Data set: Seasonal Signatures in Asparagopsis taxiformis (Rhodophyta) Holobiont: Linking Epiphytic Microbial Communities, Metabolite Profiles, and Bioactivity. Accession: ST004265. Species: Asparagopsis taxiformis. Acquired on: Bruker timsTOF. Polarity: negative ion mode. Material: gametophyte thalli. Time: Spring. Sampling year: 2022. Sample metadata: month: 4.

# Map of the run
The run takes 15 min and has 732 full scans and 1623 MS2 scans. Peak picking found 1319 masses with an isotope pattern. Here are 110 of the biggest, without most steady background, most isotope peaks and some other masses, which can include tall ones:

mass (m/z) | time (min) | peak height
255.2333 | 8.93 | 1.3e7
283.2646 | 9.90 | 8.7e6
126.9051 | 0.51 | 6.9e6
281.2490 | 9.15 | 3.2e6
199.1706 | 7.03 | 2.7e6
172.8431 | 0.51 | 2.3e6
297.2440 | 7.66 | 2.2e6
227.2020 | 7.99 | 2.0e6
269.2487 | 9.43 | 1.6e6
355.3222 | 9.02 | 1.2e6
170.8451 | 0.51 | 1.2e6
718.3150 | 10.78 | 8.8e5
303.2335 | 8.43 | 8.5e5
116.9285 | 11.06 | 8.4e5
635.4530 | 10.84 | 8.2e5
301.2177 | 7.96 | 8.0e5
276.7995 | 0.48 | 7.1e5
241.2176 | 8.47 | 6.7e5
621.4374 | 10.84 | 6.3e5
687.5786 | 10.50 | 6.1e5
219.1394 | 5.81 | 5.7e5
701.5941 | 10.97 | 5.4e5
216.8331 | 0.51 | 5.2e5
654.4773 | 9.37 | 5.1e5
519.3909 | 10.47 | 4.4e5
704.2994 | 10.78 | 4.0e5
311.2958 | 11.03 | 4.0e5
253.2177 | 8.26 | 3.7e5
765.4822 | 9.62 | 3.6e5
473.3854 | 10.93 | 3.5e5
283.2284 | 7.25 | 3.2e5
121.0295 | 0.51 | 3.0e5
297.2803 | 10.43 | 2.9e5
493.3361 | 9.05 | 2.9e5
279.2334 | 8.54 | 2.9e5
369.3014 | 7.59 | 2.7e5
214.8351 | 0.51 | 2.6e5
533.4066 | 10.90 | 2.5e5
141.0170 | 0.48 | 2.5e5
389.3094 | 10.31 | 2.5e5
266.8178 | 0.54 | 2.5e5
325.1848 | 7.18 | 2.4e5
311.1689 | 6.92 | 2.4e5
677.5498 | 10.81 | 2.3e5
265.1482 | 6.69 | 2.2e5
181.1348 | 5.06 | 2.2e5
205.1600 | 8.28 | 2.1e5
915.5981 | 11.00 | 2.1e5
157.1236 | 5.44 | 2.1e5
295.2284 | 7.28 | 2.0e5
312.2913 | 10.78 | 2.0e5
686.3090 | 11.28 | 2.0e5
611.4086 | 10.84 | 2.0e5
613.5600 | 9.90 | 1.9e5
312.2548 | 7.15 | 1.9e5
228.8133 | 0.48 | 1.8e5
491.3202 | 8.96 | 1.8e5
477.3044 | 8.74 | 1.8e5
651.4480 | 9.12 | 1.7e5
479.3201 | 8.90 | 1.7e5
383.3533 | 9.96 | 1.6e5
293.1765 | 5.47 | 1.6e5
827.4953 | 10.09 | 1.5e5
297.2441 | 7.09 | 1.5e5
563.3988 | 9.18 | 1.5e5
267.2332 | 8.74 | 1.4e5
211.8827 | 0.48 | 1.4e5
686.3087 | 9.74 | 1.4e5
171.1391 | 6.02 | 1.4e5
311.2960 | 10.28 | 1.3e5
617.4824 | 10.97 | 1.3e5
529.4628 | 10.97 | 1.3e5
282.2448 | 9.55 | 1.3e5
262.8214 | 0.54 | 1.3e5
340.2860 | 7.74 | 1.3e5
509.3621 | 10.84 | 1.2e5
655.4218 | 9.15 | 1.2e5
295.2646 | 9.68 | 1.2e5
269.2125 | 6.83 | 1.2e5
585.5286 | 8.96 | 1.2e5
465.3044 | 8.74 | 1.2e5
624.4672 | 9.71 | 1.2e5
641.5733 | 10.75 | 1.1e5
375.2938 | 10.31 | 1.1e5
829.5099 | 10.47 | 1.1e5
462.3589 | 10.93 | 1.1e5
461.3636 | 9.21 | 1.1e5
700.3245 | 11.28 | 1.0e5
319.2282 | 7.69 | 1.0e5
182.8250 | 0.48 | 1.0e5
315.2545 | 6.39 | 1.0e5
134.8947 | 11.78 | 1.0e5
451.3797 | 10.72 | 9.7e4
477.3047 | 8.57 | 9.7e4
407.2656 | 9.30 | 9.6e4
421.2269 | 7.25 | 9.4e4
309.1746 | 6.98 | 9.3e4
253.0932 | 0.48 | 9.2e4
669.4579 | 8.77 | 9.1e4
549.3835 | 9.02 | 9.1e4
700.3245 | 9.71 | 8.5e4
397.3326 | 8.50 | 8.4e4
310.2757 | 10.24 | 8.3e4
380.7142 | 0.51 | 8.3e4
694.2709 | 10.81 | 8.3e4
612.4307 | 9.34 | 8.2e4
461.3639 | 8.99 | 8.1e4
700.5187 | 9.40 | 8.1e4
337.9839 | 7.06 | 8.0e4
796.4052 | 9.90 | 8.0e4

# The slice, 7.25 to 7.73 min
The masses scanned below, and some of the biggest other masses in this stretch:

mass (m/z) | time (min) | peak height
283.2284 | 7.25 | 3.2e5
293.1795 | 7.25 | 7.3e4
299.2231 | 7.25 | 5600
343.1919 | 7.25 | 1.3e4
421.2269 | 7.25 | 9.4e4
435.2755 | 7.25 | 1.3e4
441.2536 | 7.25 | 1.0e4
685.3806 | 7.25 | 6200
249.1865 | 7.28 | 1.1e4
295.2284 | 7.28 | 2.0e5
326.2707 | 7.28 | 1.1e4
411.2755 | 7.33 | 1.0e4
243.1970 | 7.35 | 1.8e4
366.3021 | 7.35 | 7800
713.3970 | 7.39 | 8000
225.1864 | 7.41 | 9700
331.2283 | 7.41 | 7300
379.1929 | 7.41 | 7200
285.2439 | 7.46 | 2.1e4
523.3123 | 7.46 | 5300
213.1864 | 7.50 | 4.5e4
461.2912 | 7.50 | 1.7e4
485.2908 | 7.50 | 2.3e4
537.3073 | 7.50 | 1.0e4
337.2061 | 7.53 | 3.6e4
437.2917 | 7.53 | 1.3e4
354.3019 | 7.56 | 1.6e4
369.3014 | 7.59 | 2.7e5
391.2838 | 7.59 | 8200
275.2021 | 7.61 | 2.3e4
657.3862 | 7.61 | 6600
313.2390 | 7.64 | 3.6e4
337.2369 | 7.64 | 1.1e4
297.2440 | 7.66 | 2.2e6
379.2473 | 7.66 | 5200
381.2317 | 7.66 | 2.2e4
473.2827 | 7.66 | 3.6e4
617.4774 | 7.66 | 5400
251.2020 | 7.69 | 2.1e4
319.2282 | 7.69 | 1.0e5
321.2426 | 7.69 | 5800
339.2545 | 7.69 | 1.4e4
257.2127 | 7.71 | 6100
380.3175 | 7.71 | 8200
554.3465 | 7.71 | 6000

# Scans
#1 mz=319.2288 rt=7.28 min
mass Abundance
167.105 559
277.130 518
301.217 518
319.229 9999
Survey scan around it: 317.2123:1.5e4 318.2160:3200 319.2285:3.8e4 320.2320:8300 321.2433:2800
C20H31O3-; most likely C20H32O3 as [M-H]-. No structure assigned.

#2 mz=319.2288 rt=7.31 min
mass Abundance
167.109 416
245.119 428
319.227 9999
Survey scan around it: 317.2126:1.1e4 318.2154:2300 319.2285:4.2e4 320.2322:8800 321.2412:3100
Ion formula probably C20H31O3-. A better scan would help confirm this.

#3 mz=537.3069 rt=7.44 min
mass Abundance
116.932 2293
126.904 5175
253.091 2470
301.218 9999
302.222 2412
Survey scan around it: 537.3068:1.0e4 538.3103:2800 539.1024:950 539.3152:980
Ion formula probably C29H45O9-.

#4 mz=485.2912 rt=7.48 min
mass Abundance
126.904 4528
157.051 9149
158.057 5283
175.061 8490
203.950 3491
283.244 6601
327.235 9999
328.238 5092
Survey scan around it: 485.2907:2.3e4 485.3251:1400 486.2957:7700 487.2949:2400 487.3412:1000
Ion formula probably C29H41O6-.

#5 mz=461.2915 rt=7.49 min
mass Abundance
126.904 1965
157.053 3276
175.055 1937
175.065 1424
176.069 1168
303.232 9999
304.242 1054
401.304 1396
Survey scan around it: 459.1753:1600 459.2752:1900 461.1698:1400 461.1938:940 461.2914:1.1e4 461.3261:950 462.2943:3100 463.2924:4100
Ion formula probably C27H41O6-. A better scan would help confirm this. Estimated probability 0.88.
Annotated peaks: m/z 303.232 C20H31O2-

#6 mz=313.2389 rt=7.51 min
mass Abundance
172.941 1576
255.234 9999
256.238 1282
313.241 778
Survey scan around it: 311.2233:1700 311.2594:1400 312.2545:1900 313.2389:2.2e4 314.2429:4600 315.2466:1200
Composition C18H33O4-; not identified further. Estimated probability 0.98.
Annotated peaks: m/z 255.234 C16H31O2-; m/z 313.241 C18H33O4- precursor

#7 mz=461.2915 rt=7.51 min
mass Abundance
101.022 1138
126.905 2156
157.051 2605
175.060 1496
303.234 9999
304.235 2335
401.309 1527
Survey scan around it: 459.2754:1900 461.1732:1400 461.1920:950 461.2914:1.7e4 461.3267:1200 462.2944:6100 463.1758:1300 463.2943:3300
Ion formula probably C27H41O6-. A better scan would help confirm this. Estimated probability 0.88.
Annotated peaks: m/z 157.051 C7H9O4-; m/z 303.234 C20H31O2-

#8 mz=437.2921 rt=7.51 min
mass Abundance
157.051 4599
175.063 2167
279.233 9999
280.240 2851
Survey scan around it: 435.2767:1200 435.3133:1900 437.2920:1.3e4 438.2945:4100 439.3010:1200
Ion formula probably C25H41O6-. Estimated probability 0.72. Class: Fatty Acyls.
Annotated peaks: m/z 157.051 C7H9O4-; m/z 279.233 C18H31O2-

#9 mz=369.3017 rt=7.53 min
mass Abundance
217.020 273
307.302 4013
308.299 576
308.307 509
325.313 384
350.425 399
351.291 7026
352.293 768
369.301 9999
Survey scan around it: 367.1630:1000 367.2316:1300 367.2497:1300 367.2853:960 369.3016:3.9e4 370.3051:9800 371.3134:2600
Tentatively Docosanedioate, O=C(O)CCCCCCCCCCCCCCCCCCCCC(=O)O or a related isomer (C22H42O4, [M-H]-). Estimated probability 0.64. Class: Fatty Acyls.
Annotated peaks: m/z 351.291 C22H39O3-; m/z 369.301 C22H41O4- precursor

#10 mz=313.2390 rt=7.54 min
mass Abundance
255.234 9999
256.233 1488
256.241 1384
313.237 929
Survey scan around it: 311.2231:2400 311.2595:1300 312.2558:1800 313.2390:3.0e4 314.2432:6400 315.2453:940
Composition C18H33O4-; not identified further. Estimated probability 0.98.
Annotated peaks: m/z 255.234 C16H31O2-; m/z 313.237 C18H33O4- precursor

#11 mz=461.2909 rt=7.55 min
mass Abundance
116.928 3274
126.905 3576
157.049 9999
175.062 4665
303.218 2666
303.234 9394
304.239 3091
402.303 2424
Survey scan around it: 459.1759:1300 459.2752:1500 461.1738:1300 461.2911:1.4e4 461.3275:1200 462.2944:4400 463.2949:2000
Ion formula probably C27H41O6-. A better scan would help confirm this.

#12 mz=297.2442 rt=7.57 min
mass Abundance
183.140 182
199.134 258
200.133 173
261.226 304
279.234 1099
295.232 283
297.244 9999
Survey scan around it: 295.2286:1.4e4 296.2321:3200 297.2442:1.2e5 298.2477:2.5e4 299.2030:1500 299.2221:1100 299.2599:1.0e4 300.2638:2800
Composition C18H33O3-; not identified further. A better scan would help confirm this. Estimated probability 0.93.
Annotated peaks: m/z 199.134 C11H19O3-; m/z 279.234 C18H31O2-; m/z 297.244 C18H33O3- precursor

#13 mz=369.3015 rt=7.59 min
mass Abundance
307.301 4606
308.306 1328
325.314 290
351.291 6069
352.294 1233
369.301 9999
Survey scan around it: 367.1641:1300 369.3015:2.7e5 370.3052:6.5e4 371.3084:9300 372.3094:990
Likely Docosanedioate, O=C(O)CCCCCCCCCCCCCCCCCCCCC(=O)O or a close isomer (C22H42O4, [M-H]-). Estimated probability 0.73. Class: Fatty Acyls.
Annotated peaks: m/z 307.301 C21H39O-; m/z 351.291 C22H39O3-; m/z 369.301 C22H41O4- precursor

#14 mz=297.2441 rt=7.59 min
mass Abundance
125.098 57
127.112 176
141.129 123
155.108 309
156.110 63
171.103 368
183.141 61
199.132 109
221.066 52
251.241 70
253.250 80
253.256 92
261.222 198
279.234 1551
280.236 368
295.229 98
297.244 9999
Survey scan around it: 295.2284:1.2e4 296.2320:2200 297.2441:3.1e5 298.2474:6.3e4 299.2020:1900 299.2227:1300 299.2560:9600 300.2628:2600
Composition C18H33O3-; not identified further. Estimated probability 1.00. Class: Fatty Acyls.
Annotated peaks: m/z 127.112 C8H15O-; m/z 141.129 C9H17O-; m/z 155.108 C9H15O2-; m/z 171.103 C9H15O3-; m/z 261.222 C18H29O-; m/z 279.234 C18H31O2-; m/z 297.244 C18H33O3- precursor

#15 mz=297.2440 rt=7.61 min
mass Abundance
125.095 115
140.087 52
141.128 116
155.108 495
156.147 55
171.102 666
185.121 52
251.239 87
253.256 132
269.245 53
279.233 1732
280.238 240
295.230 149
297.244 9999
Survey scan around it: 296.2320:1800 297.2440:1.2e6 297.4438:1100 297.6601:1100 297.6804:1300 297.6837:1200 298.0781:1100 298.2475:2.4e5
Composition C18H33O3-; not identified further. A better scan would help confirm this. Estimated probability 0.98.
Annotated peaks: m/z 141.128 C9H17O-; m/z 155.108 C9H15O2-; m/z 171.102 C9H15O3-; m/z 251.239 C17H31O-; m/z 279.233 C18H31O2-; m/z 297.244 C18H33O3- precursor

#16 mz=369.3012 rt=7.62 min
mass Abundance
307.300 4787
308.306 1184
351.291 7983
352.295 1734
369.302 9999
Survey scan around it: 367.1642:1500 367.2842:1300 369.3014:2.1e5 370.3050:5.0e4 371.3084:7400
C22H41O4-; most likely C22H42O4 as [M-H]-. No structure assigned. Estimated probability 0.97. Class: Fatty Acyls.
Annotated peaks: m/z 307.300 C21H39O-; m/z 351.291 C22H39O3-; m/z 369.302 C22H41O4- precursor
Candidates for C22H42O4 [M-H]-, with the chance of each: Docosanedioate, O=C(O)CCCCCCCCCCCCCCCCCCCCC(=O)O: 0.43; 3,3,16,16-tetramethyloctadecanedioic acid, CC(C)(CCCCCCCCCCCCC(C)(C)CC(=O)O)CC(=O)O: 0.04; 3,12-dibutyltetradecanedioic acid, CCCCC(CCCCCCCCC(CCCC)CC(=O)O)CC(=O)O: 0.04; something else: 0.49

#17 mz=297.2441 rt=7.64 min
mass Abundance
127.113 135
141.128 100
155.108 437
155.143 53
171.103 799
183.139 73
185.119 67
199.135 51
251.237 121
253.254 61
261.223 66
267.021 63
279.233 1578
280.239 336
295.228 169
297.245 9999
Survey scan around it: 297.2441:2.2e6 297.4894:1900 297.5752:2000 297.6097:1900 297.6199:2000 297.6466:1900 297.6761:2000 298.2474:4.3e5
Composition C18H33O3-; not identified further. Estimated probability 1.00. Class: Fatty Acyls.
Annotated peaks: m/z 127.113 C8H15O-; m/z 141.128 C9H17O-; m/z 155.108 C9H15O2-; m/z 171.103 C9H15O3-; m/z 183.139 C11H19O2-; m/z 185.119 C10H17O3-; m/z 261.223 C18H29O-; m/z 279.233 C18H31O2-; m/z 297.245 C18H33O3- precursor

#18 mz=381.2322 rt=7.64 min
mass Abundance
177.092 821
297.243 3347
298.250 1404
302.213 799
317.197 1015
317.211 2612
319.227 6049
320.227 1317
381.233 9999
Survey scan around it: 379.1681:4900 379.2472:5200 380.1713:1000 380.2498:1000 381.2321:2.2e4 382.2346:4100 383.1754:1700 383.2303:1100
Formula candidates: C19H33N4O2S- 0.10. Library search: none.

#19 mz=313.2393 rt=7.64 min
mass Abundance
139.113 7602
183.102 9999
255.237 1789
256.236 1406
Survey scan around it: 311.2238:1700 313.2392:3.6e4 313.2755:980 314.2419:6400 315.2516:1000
Composition C18H33O4-; not identified further. Estimated probability 0.95. Class: Fatty Acyls.
Annotated peaks: m/z 139.113 C9H15O-; m/z 183.102 C10H15O3-

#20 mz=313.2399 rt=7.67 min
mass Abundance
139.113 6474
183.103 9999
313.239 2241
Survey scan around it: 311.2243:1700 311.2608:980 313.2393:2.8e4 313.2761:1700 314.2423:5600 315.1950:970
Composition C18H33O4-; not identified further. A better scan would help confirm this. Estimated probability 0.93.
Annotated peaks: m/z 139.113 C9H15O-; m/z 183.103 C10H15O3-; m/z 313.239 C18H33O4- precursor

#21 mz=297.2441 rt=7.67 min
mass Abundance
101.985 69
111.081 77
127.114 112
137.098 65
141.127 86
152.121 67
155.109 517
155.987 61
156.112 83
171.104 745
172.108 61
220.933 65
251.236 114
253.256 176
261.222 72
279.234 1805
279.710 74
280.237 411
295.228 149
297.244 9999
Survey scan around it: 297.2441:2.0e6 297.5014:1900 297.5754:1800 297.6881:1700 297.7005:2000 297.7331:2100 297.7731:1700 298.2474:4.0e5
Composition C18H33O3-; not identified further. A better scan would help confirm this. Estimated probability 0.93.
Annotated peaks: m/z 111.081 C7H11O-; m/z 127.114 C8H15O-; m/z 155.109 C9H15O2-; m/z 171.104 C9H15O3-; m/z 279.234 C18H31O2-; m/z 297.244 C18H33O3- precursor

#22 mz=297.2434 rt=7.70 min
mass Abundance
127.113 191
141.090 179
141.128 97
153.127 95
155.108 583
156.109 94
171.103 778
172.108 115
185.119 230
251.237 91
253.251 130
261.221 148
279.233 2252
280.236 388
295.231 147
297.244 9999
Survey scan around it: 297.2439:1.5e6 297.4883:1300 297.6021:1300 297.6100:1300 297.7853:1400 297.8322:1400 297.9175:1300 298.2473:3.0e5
Composition C18H33O3-; not identified further. Estimated probability 1.00. Class: Fatty Acyls.
Annotated peaks: m/z 127.113 C8H15O-; m/z 141.128 C9H17O-; m/z 155.108 C9H15O2-; m/z 171.103 C9H15O3-; m/z 185.119 C10H17O3-; m/z 279.233 C18H31O2-; m/z 297.244 C18H33O3- precursor

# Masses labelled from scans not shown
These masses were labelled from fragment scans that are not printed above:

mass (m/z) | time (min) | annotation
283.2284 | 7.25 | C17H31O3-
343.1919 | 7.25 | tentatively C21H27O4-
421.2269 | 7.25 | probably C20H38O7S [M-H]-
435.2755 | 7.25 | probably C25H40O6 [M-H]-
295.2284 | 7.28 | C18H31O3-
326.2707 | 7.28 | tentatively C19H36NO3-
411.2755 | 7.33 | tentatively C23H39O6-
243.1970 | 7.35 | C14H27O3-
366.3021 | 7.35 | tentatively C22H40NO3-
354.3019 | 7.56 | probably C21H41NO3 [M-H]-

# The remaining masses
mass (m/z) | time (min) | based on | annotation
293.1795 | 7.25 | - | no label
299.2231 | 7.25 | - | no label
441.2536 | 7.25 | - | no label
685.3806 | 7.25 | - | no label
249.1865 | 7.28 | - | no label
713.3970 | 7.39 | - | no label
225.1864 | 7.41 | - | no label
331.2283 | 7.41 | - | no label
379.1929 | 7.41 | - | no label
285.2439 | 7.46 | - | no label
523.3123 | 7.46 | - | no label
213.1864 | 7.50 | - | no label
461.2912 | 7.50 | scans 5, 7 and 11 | tentatively C27H41O6-
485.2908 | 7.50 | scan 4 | tentatively C29H41O6-
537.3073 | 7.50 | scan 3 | tentatively C29H45O9-
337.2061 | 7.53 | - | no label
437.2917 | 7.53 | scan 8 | tentatively C25H41O6-
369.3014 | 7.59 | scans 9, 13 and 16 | likely Docosanedioate or an isomer, C22H42O4 [M-H]-
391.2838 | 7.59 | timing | probably [M+Na-2H]- of the molecule that gives 369.3014 (likely Docosanedioate or an isomer)
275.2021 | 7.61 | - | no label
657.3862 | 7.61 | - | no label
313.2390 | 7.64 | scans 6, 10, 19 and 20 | C18H33O4-
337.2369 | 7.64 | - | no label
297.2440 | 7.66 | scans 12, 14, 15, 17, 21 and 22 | probably C18H33O3-, which with 379.2473 and 617.4774 fits [M-H]- of C18H34O3
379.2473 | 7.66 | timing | probably [M-H+CH3COONa]- of the molecule that gives 297.2440 (C18H34O3)
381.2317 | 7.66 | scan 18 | no label
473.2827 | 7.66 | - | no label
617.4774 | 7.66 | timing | probably [2M+Na-2H]- of the molecule that gives 297.2440 (C18H34O3)
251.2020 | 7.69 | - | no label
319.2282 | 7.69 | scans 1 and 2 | probably C20H32O3 [M-H]-
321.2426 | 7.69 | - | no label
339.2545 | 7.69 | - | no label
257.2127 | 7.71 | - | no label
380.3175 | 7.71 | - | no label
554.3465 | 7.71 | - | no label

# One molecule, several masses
- At 7.59 min, 2 masses probably come from one molecule, likely Docosanedioate or an isomer (C22H42O4): 369.3014 [M-H]- and 391.2838 [M+Na-2H]-.
- At 7.66 min, 3 masses probably come from one molecule, C18H34O3: 297.2440 [M-H]-, 379.2473 [M-H+CH3COONa]- and 617.4774 [2M+Na-2H]-.